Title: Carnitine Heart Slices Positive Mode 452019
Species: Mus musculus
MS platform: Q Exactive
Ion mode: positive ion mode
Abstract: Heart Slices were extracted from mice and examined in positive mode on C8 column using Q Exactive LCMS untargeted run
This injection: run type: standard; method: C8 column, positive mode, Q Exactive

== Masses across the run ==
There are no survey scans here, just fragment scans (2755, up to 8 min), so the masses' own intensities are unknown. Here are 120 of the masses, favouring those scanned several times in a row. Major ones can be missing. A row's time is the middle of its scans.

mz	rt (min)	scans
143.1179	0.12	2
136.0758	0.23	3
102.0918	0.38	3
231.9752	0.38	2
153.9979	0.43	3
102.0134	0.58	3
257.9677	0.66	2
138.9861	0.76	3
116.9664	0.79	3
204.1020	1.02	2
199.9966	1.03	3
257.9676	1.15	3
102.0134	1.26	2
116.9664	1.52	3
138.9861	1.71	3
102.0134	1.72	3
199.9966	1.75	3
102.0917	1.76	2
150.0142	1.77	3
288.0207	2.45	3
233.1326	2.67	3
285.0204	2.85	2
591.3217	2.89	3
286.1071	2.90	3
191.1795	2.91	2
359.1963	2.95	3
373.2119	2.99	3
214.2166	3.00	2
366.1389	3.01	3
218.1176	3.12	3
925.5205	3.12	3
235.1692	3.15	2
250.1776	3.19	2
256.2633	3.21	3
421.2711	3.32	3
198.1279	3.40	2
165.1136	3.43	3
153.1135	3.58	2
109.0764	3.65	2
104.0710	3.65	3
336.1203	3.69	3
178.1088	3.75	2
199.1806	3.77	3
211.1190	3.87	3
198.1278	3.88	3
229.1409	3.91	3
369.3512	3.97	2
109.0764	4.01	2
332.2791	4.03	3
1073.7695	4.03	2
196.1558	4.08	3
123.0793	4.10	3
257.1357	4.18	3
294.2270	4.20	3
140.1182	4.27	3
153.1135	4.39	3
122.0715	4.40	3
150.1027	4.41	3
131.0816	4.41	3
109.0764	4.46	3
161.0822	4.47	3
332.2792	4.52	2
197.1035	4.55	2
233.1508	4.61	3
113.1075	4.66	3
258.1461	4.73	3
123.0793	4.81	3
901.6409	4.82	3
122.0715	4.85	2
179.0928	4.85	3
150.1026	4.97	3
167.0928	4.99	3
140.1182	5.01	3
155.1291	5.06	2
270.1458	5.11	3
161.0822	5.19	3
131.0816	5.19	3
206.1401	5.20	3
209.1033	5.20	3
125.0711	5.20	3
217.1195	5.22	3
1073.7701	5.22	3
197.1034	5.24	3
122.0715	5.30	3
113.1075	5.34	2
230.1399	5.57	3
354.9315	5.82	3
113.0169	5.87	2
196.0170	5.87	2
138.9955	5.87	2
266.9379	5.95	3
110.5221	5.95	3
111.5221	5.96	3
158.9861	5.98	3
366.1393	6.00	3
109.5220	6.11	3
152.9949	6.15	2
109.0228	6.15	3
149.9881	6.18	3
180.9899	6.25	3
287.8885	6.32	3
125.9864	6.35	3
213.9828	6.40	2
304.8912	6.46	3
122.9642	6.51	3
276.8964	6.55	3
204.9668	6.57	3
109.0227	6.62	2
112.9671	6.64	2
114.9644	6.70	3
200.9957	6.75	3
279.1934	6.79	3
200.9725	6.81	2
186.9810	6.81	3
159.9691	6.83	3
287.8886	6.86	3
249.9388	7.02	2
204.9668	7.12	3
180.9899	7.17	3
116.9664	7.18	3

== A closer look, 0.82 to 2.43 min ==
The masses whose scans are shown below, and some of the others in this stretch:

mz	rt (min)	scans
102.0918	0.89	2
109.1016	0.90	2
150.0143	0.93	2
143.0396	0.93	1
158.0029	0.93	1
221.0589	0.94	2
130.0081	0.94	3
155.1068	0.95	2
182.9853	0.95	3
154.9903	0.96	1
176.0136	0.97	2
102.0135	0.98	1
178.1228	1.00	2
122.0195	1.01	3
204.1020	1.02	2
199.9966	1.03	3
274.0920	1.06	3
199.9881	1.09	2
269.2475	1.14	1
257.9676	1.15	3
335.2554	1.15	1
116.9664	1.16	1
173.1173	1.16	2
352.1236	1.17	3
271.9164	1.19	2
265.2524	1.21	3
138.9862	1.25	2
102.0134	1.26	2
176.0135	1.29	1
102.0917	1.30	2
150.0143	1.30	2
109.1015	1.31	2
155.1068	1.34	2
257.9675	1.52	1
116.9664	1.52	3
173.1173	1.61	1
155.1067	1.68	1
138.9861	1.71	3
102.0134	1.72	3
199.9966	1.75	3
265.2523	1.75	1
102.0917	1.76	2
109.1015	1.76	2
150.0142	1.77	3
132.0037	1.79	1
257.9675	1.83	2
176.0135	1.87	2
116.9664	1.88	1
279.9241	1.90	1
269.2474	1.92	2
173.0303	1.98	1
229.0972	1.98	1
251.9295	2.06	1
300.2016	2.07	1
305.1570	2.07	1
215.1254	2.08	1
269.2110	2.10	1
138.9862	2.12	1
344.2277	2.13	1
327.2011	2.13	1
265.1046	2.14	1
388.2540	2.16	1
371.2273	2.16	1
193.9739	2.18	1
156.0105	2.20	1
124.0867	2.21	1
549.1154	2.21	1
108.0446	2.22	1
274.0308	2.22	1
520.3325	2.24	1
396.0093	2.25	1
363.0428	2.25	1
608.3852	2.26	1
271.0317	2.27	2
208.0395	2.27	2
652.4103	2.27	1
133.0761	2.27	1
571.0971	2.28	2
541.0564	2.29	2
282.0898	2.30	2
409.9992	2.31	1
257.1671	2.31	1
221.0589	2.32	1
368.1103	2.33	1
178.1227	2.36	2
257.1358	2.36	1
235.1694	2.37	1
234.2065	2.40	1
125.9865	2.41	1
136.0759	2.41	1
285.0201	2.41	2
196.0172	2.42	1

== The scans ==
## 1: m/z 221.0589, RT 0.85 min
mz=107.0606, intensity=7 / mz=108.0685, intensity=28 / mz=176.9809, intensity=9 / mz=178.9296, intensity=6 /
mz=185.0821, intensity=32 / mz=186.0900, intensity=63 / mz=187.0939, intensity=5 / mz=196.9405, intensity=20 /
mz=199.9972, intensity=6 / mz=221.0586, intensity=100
Likely formula C10H9ClN4 ([M+H]+, ion C10H10ClN4+). This scan alone may not settle the call.
Chance of each structure for C10H9ClN4 [M+H]+: 4-N-(6-chloropyridazin-3-yl)benzene-1,4-diamine, Nc1ccc(Nc2ccc(Cl)nn2)cc1 (0.26) | 4-N-(5-chloropyrimidin-2-yl)benzene-1,4-diamine, Nc1ccc(Nc2ncc(Cl)cn2)cc1 (0.04) | Nc1ccc(Nc2nccc(Cl)n2)cc1 (in silico) (0.03) | other (0.67)
Annotated peaks: 107.0606 C6H7N2+ | 108.0685 C6H8N2+• | 185.0821 C10H9N4+ (HCl lost) | 186.0900 C10H10N4+• | 221.0586 C10H10ClN4+ (precursor)

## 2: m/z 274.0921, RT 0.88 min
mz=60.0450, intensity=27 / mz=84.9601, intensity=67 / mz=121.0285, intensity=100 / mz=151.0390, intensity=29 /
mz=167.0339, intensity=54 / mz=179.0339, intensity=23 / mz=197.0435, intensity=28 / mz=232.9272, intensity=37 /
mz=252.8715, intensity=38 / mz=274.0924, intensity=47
Tentatively 5-N-Acetyl-2-deoxy-2,3-didehydro-neuraminic acid, CC(=O)NC1C(O)C=C(C(=O)O)OC1C(O)C(O)CO or a related isomer (C11H17NO8, [M+H-H2O]+).
Chance of each structure: 5-N-Acetyl-2-deoxy-2,3-didehydro-neuraminic acid, CC(=O)NC1C(O)C=C(C(=O)O)OC1C(O)C(O)CO as [M+H-H2O]+ (0.41) | N-acetylneuraminate, CC(=O)NC1C(O)CC(O)(C(=O)O)OC1C(O)C(O)CO as [M+H-2H2O]+ (0.24) | CC(=O)NC1C2CC(O)(OC1C(O)C(O)CO)C(=O)O2 as [M+H-H2O]+ (0.07) | other (0.28)
Annotated peaks: 60.0450 C2H6NO+ | 121.0285 C7H5O2+ | 151.0390 C8H7O3+ | 167.0339 C8H7O4+ | 179.0339 C9H7O4+ | 197.0435 C9H9O5+ (C2H7NO2 lost) | 274.0924 C11H16NO7+ (precursor)

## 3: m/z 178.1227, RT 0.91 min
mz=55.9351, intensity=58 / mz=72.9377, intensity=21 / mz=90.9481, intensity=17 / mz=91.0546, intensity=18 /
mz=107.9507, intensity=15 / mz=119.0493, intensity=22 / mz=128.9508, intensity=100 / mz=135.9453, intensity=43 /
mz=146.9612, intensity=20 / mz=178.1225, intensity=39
Best ion formula, uncertain: C11H16NO+. May be an in-source fragment. Some main peaks are unassigned, so the spectrum may be mixed.

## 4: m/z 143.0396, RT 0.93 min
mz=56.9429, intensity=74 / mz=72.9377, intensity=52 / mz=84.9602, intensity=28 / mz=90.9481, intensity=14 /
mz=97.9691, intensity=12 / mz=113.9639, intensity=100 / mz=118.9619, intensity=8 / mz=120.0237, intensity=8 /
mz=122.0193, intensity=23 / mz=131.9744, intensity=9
Likely inorganic or metal-containing ion. This scan alone may not settle the call.

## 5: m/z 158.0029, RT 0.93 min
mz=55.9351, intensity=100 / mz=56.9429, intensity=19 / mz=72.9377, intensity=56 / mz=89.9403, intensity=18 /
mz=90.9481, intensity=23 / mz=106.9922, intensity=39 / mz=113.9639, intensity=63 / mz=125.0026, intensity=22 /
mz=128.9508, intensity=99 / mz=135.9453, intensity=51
Likely inorganic or metal-containing ion.

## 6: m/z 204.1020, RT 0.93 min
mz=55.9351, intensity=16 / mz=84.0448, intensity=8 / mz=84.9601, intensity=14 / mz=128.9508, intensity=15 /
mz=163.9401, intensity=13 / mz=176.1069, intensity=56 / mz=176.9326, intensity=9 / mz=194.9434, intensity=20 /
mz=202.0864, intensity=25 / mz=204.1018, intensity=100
Best ion formula, uncertain: C12H14NO2+. This scan alone may not settle the call.

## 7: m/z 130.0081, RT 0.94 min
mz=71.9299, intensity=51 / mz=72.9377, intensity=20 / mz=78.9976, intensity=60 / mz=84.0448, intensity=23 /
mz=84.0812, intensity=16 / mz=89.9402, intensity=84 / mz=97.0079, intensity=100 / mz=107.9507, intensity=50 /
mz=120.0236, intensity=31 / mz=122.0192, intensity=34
No annotation.

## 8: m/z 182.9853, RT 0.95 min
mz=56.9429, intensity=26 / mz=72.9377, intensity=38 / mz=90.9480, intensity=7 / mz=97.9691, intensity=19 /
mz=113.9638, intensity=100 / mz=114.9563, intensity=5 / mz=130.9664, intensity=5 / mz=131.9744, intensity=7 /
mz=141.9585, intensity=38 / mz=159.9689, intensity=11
Likely inorganic or metal-containing ion.

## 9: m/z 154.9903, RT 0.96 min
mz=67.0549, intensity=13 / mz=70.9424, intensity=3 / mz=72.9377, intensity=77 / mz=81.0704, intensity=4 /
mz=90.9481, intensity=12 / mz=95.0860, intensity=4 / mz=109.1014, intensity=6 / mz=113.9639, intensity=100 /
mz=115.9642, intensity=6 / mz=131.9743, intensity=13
Probably not a sample metabolite as such: iron adduct ion, FeC4H7N2O+.

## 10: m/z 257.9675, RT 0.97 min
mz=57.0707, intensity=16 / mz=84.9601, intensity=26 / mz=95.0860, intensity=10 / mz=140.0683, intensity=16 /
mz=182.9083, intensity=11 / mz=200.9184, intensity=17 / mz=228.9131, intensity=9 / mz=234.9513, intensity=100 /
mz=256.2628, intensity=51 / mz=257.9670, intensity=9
Unknown.

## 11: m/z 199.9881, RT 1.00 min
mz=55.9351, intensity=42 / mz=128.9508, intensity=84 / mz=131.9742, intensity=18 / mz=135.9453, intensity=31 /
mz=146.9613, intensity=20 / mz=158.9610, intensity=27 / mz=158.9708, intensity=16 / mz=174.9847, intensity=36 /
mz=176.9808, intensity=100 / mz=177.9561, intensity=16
Likely inorganic or metal-containing ion.

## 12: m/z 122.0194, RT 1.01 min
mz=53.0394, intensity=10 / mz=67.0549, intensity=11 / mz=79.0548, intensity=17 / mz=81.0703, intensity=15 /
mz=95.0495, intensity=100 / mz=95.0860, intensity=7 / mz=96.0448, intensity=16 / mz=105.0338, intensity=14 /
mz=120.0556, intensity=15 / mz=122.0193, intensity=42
No annotation.

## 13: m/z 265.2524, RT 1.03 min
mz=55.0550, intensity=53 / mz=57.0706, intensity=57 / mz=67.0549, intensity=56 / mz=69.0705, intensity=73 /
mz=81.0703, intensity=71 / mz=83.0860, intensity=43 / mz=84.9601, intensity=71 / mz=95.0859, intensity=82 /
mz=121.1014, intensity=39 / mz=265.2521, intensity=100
Ion formula C18H33O+; adduct and structure open.
Annotated peaks: 55.0550 C4H7+ | 57.0706 C4H9+ | 67.0549 C5H7+ | 69.0705 C5H9+ | 81.0703 C6H9+ | 83.0860 C6H11+ | 95.0859 C7H11+ | 121.1014 C9H13+ | 265.2521 C18H33O+ (precursor)

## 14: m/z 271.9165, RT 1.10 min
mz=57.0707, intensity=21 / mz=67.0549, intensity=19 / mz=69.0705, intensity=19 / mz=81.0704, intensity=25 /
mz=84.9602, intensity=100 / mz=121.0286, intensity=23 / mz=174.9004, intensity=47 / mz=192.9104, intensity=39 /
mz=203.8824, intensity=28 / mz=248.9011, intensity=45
Likely inorganic or metal-containing ion.

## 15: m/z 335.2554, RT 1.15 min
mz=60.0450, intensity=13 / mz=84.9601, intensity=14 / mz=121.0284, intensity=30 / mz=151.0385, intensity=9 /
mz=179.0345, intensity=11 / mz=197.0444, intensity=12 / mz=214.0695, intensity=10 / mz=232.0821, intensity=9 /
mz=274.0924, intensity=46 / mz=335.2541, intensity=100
Ion formula C19H36NaO3+; adduct and structure open. Another ion of the same compound would help confirm this.

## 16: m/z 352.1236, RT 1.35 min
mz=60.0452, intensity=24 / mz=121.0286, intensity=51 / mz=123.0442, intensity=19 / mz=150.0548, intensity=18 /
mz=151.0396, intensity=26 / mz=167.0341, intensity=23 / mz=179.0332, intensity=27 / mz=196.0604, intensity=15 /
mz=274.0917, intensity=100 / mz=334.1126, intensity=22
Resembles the [M+H]+ spectrum of Aceneuramic acid (CC(=O)NC(C(O)CC(=O)C(=O)O)C(O)C(O)C(O)CO, m/z 310.1133); the precursor differs by +C2H2O. Likely C13H21NO10, observed as [M+H]+. The formula is firmer than the structure.
Annotated peaks: 60.0452 C2H6NO+ | 121.0286 C7H5O2+ | 123.0442 C7H7O2+ | 150.0548 C8H8NO2+ | 151.0396 C8H7O3+ | 167.0341 C8H7O4+ | 179.0332 C9H7O4+ | 274.0917 C11H16NO7+ (C2H6O3 lost) | 334.1126 C13H20NO9+ (H2O lost)

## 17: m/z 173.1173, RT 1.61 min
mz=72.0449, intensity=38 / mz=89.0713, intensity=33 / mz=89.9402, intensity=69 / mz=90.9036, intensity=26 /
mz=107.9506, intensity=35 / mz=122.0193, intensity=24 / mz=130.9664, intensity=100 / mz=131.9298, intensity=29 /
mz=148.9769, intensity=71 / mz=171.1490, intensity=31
Best ion formula, uncertain: C9H17O3+. Another ion of the same compound would help confirm this. Some main peaks are unassigned, so the spectrum may be mixed.

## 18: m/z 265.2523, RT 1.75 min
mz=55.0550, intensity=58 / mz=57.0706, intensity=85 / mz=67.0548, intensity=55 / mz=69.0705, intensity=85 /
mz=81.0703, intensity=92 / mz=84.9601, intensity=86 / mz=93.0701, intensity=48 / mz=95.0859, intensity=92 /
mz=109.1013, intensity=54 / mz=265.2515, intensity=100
Ion formula C18H33O+; adduct and structure open.
Annotated peaks: 55.0550 C4H7+ | 57.0706 C4H9+ | 67.0548 C5H7+ | 69.0705 C5H9+ | 81.0703 C6H9+ | 93.0701 C7H9+ | 95.0859 C7H11+ | 109.1013 C8H13+ | 265.2515 C18H33O+ (precursor)

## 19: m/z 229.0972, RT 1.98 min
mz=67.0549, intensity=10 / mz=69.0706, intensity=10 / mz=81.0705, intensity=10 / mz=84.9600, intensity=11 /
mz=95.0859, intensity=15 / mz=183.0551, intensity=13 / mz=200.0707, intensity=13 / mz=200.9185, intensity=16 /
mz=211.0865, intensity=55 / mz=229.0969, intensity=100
Likely formula C13H12N2O2 ([M+H]+, ion C13H13N2O2+).
Annotated peaks: 67.0549 C5H7+ | 69.0706 C5H9+ | 81.0705 C6H9+ | 183.0551 C11H7N2O+ (C2H6O lost) | 200.0707 C12H10NO2+ (CH3N lost) | 211.0865 C13H11N2O+ (H2O lost) | 229.0969 C13H13N2O2+ (precursor)

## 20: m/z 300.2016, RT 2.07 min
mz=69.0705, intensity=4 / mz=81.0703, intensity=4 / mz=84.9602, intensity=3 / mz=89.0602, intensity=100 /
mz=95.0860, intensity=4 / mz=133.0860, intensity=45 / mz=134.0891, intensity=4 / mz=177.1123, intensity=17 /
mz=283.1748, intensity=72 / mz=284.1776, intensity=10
C12H26O7, seen as [M+NH4]+; assigned to Hexaethylene glycol, OCCOCCOCCOCCOCCOCCO. Likely class: Organooxygen compounds.
Chance of each structure for C12H26O7 [M+NH4]+: Hexaethylene glycol, OCCOCCOCCOCCOCCOCCO (0.92) | other (0.08)
Annotated peaks: 81.0703 C6H9+ | 89.0602 C4H9O2+ from *CCOCCO | 95.0860 C7H11+ | 133.0860 C6H13O3+ from *CCOCCOCCO | 283.1748 C12H27O7+ (NH3 lost)

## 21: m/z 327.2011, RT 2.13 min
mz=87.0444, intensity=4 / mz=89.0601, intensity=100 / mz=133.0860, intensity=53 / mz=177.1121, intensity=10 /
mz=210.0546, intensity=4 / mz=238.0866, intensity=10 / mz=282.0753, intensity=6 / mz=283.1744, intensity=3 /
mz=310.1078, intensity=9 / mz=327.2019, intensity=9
C14H30O8, seen as [M+H]+; assigned to heptaethylene glycol, OCCOCCOCCOCCOCCOCCOCCO. Likely class: Organooxygen compounds.
Chance of each structure for C14H30O8 [M+H]+: heptaethylene glycol, OCCOCCOCCOCCOCCOCCOCCO (0.96) | other (0.04)
Annotated peaks: 87.0444 C4H7O2+ | 89.0601 C4H9O2+ from *CCOCCO | 133.0860 C6H13O3+ from *CCOCCOCCO | 177.1121 C8H17O4+ from *CCOCCOCCOCCO | 327.2019 C14H31O8+ (precursor)

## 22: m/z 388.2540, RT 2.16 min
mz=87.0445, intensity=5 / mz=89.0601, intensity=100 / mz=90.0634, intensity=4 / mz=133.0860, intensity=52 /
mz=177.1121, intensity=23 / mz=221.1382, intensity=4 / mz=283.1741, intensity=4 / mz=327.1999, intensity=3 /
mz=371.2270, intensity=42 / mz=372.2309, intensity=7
C16H34O9, seen as [M+NH4]+; assigned to Octaethylene glycol, OCCOCCOCCOCCOCCOCCOCCOCCO. Likely class: Organooxygen compounds.
Chance of each structure for C16H34O9 [M+NH4]+: Octaethylene glycol, OCCOCCOCCOCCOCCOCCOCCOCCO (0.91) | other (0.09)
Annotated peaks: 87.0445 C4H7O2+ | 89.0601 C4H9O2+ from *CCOCCO | 133.0860 C6H13O3+ from *CCOCCOCCO | 177.1121 C8H17O4+ from *CCOCCOCCOCCO | 371.2270 C16H35O9+ (NH3 lost)

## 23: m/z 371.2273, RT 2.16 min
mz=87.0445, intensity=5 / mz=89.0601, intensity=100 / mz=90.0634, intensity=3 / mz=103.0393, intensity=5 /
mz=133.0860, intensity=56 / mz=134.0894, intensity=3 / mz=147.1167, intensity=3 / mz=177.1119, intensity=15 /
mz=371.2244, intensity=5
Comes out with scan 22, and together they fit one molecule, C16H34O9, as [M+NH4]+ there and [M+H]+ here. C16H34O9, seen as [M+H]+; assigned to Octaethylene glycol, OCCOCCOCCOCCOCCOCCOCCOCCO. Likely class: Organooxygen compounds.
Chance of each structure for C16H34O9 [M+H]+: Octaethylene glycol, OCCOCCOCCOCCOCCOCCOCCOCCO (0.90) | other (0.10)
Annotated peaks: 87.0445 C4H7O2+ | 89.0601 C4H9O2+ from *CCOCCO | 103.0393 C4H7O3+ | 133.0860 C6H13O3+ from *CCOCCOCCO | 177.1119 C8H17O4+ from *CCOCCOCCOCCO | 371.2244 C16H35O9+ (precursor)

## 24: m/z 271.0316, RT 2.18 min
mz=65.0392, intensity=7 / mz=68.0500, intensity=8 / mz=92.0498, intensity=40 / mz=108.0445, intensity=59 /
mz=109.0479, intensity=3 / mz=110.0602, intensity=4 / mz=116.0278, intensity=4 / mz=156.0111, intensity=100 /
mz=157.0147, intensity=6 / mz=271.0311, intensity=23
Putatively sulfamethizole (C9H10N4O2S2, [M+H]+): c1(C)nnc(NS(=O)(=O)c2ccc(N)cc2)s1 No standard was run, so an isomer is possible. Belongs to Benzene and substituted derivatives.
Annotated peaks: 65.0392 C5H5+ | 92.0498 C6H6N+ from *c1ccc(N)cc1 | 108.0445 C6H6NO+ | 110.0602 C6H8NO+ | 116.0278 C3H6N3S+ | 156.0111 C6H6NO2S+ from *S(=O)(=O)c1ccc(N)cc1 | 271.0311 C9H11N4O2S2+ (precursor)

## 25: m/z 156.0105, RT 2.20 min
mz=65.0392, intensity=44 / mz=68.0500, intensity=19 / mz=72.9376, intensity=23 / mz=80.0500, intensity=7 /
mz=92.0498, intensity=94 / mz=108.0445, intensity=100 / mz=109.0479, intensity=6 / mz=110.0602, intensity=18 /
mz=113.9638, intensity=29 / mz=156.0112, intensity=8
Losses from the precursor: C3H6 to 113.9638. By mass alone: 108.0445 C6H6NO+, 92.0498 C6H6N+, 80.0500 C5H6N+.

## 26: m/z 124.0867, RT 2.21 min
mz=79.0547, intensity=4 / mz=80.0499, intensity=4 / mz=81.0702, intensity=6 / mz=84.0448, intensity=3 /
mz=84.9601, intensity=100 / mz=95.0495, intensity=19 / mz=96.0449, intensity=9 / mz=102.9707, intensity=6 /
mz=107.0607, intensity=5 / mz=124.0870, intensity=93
Best ion formula, uncertain: C6H10N3+. Some main peaks are unassigned, so the spectrum may be mixed.

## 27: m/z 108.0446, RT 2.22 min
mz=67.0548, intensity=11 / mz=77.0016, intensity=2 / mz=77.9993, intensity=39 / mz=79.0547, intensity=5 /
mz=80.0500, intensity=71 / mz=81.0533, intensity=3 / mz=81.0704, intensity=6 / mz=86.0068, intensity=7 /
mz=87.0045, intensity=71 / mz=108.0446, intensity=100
Best ion formula, uncertain: C6H6NO+. May be an in-source fragment.

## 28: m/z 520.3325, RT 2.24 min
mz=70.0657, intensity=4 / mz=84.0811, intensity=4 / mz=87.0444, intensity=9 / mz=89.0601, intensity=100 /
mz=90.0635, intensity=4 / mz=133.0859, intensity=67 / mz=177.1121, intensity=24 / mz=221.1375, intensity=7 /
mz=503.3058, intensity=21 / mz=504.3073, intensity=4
C22H46O12, seen as [M+NH4]+. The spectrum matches undecaethylene glycol, O(CCOCCO)CCOCCOCCOCCOCCOCCOCCOCCOCCO (MSI level 2).
Annotated peaks: 87.0444 C4H7O2+ | 89.0601 C4H9O2+ from *CCOCCO | 133.0859 C6H13O3+ from *CCOCCOCCO | 177.1121 C8H17O4+ from *CCOCCOCCOCCO | 221.1375 C10H21O5+ from *CCOCCOCCOCCOCCO | 503.3058 C22H47O12+ (NH3 lost)

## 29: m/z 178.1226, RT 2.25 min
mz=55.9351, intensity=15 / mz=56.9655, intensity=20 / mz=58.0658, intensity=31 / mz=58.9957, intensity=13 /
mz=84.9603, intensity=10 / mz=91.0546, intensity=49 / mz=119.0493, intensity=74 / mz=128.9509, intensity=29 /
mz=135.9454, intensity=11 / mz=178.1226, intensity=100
Likely formula C11H15NO ([M+H]+, ion C11H16NO+).
Annotated peaks: 58.0658 C3H8N+ | 91.0546 C7H7+ (C4H9NO lost) | 119.0493 C8H7O+ (C3H9N lost) | 178.1226 C11H16NO+ (precursor)

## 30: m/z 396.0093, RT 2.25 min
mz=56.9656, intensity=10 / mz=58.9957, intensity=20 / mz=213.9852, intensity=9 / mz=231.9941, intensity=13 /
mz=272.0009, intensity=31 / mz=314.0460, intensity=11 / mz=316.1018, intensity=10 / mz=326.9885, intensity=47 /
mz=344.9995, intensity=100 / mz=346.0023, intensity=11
Likely metal adduct ion.

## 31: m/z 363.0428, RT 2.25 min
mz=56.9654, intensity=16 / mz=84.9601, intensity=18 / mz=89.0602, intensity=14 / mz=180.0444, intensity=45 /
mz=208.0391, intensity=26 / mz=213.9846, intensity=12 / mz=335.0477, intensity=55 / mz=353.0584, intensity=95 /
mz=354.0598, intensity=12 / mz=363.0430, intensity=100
Losses from the precursor: CO to 335.0477. By mass alone: 89.0602 C4H9O2+.

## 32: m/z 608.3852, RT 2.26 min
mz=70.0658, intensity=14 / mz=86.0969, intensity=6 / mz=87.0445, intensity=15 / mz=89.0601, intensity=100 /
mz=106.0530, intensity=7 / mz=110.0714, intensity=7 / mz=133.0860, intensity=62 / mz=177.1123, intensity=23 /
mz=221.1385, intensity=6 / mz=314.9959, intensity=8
Ion formula C26H58NO14+; adduct and structure open. Likely class: Organooxygen compounds.
Annotated peaks: 87.0445 C4H7O2+ | 89.0601 C4H9O2+ | 133.0860 C6H13O3+ | 177.1123 C8H17O4+ | 221.1385 C10H21O5+

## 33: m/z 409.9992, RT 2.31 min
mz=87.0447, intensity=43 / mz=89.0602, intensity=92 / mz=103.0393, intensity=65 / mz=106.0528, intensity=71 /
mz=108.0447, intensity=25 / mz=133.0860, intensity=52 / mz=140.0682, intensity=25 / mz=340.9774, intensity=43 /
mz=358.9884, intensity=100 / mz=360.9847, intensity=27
By mass alone: 133.0860 C6H13O3+, 108.0447 C6H6NO+, 103.0393 C4H7O3+, 89.0602 C4H9O2+.

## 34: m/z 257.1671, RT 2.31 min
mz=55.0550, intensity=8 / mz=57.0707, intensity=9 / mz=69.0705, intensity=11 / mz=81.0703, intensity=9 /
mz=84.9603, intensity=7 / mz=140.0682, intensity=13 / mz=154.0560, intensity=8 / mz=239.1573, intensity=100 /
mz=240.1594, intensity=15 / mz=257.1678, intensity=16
Losses from the precursor: H2O to 239.1573. By mass alone: 81.0703 C6H9+.

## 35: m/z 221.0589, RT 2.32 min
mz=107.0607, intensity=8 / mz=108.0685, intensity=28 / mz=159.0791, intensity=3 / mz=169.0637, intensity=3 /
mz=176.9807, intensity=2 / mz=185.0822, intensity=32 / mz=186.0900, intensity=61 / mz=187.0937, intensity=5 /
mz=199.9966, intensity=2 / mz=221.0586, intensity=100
Likely formula C10H9ClN4 ([M+H]+, ion C10H10ClN4+).
Chance of each structure for C10H9ClN4 [M+H]+: 4-N-(6-chloropyridazin-3-yl)benzene-1,4-diamine, Nc1ccc(Nc2ccc(Cl)nn2)cc1 (0.15) | 4-N-(5-chloropyrimidin-2-yl)benzene-1,4-diamine, Nc1ccc(Nc2ncc(Cl)cn2)cc1 (0.04) | Nc1ccc(Nc2nccc(Cl)n2)cc1 (in silico) (0.03) | other (0.78)
Annotated peaks: 107.0607 C6H7N2+ | 108.0685 C6H8N2+• | 185.0822 C10H9N4+ (HCl lost) | 186.0900 C10H10N4+• | 221.0586 C10H10ClN4+ (precursor)

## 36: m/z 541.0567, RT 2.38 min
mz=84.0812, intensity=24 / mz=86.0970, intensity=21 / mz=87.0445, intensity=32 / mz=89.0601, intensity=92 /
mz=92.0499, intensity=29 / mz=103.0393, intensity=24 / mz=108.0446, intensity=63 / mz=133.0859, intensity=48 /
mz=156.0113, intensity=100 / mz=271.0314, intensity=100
This mass peaks at the same time as that of scan 24, and together they fit one molecule, C9H10N4O2S2, as [M+H]+ there and [2M+H]+ here. Without that clue: Possibly a dimer of the ion at 271.0314. By mass alone: 133.0859 C6H13O3+, 108.0446 C6H6NO+, 103.0393 C4H7O3+, 92.0499 C6H6N+, 89.0601 C4H9O2+, 87.0445 C4H7O2+, 84.0812 C5H10N+.

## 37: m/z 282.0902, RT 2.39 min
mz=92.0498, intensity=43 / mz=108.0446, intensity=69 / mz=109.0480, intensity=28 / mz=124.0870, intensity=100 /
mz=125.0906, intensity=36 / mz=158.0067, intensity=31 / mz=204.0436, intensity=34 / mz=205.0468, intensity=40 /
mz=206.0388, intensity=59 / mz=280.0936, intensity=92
Losses from the precursor: C6H6 to 204.0436. By mass alone: 124.0870 C6H10N3+, 108.0446 C6H6NO+, 92.0498 C6H6N+.

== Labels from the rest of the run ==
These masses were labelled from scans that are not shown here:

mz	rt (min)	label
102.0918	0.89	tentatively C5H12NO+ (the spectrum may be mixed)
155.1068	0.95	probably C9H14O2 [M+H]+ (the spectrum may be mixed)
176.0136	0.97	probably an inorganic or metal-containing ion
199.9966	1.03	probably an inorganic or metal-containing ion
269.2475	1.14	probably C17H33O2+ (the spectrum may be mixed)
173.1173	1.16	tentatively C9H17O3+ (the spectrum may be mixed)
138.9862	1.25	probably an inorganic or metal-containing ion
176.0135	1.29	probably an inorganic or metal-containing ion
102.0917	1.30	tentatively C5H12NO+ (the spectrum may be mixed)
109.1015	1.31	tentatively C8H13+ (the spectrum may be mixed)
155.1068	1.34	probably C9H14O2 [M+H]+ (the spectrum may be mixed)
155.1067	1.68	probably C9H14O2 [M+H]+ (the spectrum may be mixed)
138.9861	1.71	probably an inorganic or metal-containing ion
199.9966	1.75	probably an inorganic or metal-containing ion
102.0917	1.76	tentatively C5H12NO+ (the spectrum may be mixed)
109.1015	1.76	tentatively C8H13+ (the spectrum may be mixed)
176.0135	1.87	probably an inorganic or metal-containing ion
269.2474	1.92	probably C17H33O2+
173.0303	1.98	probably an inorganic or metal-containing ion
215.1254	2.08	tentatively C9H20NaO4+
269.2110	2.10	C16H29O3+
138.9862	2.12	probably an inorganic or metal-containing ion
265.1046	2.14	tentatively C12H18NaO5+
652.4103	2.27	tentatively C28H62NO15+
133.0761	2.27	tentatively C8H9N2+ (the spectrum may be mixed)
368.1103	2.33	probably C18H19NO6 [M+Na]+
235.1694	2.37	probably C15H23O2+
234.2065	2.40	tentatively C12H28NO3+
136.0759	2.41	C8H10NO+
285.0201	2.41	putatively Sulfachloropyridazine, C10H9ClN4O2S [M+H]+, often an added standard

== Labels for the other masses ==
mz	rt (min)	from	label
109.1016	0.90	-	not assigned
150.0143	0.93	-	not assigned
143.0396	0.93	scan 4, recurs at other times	probably an inorganic or metal-containing ion (perhaps background, or a peak's tail)
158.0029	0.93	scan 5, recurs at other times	probably an inorganic or metal-containing ion (perhaps background, or a peak's tail)
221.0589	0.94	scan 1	probably C10H9ClN4 [M+H]+
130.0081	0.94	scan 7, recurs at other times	not assigned (perhaps background, or a peak's tail)
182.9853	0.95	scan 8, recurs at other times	probably an inorganic or metal-containing ion (perhaps background, or a peak's tail)
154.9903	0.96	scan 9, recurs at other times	probably an iron adduct ion (perhaps background, or a peak's tail)
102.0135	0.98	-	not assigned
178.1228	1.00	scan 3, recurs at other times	tentatively C11H16NO+ (the spectrum may be mixed) (perhaps background, or a peak's tail)
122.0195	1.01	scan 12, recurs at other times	not assigned (perhaps background, or a peak's tail)
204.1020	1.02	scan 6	tentatively C12H14NO2+
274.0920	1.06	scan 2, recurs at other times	tentatively 5-N-Acetyl-2-deoxy-2,3-didehydro-neuraminic acid or an isomer, C11H17NO8 [M+H-H2O]+ (perhaps background, or a peak's tail)
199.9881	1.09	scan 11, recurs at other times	probably an inorganic or metal-containing ion (perhaps background, or a peak's tail)
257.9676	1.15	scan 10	not assigned
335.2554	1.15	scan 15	probably C19H36NaO3+
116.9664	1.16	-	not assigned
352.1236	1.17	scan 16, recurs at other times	probably C13H21NO10 [M+H]+ (perhaps background, or a peak's tail)
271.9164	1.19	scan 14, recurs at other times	probably an inorganic or metal-containing ion (perhaps background, or a peak's tail)
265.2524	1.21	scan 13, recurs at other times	C18H33O+ (perhaps background, or a peak's tail)
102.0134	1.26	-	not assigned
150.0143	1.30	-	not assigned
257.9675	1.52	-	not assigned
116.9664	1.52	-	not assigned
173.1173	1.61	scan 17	tentatively C9H17O3+ (the spectrum may be mixed)
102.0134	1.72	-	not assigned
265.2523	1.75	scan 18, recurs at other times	C18H33O+ (perhaps background, or a peak's tail)
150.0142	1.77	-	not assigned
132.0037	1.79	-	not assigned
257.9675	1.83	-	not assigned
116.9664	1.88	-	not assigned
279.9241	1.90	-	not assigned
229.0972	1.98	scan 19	probably C13H12N2O2 [M+H]+
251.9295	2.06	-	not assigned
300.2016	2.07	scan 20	Hexaethylene glycol, C12H26O7 [M+NH4]+, usually a lab contaminant
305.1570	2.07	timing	probably [M+Na]+ of the molecule that gives 300.2016 (Hexaethylene glycol), usually a lab contaminant
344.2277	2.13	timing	probably [M+NH4]+ of the molecule that gives 327.2011 (heptaethylene glycol), usually a lab contaminant
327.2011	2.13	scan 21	heptaethylene glycol, C14H30O8 [M+H]+, usually a lab contaminant
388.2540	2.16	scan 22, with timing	probably [M+NH4]+ of the molecule that gives 371.2273 (Octaethylene glycol), usually a lab contaminant
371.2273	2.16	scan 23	Octaethylene glycol, C16H34O9 [M+H]+, usually a lab contaminant
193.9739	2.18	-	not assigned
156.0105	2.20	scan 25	not assigned
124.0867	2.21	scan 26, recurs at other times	tentatively C6H10N3+ (the spectrum may be mixed) (perhaps background, or a peak's tail)
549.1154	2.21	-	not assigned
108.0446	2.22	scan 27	tentatively C6H6NO+
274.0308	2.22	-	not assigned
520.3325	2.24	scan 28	putatively undecaethylene glycol, C22H46O12 [M+NH4]+, usually a lab contaminant
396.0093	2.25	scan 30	probably a metal adduct ion
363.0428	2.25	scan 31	not assigned
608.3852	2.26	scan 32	C26H58NO14+
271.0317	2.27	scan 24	putatively sulfamethizole, C9H10N4O2S2 [M+H]+, often an added standard
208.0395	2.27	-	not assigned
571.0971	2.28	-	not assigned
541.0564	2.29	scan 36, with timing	probably [2M+H]+ of the molecule that gives 271.0317 (putatively sulfamethizole), often an added standard
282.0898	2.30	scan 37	not assigned
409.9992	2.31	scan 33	not assigned
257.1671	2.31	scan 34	not assigned
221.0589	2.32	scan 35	probably C10H9ClN4 [M+H]+
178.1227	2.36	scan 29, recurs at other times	probably C11H15NO [M+H]+ (perhaps background, or a peak's tail)
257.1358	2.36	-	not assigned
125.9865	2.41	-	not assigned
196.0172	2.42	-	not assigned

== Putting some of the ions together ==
- At 2.07 min, 2 masses probably come from one molecule, Hexaethylene glycol (C12H26O7), usually a lab contaminant: 300.2016 [M+NH4]+ and 305.1570 [M+Na]+.
- At 2.13 min, 2 masses probably come from one molecule, heptaethylene glycol (C14H30O8), usually a lab contaminant: 327.2011 [M+H]+ and 344.2277 [M+NH4]+.
- At 2.16 min, 2 masses probably come from one molecule, Octaethylene glycol (C16H34O9), usually a lab contaminant: 371.2273 [M+H]+ and 388.2540 [M+NH4]+.
- At 2.27 min, 2 masses probably come from one molecule, putatively sulfamethizole (C9H10N4O2S2), often an added standard: 271.0317 [M+H]+ and 541.0564 [2M+H]+.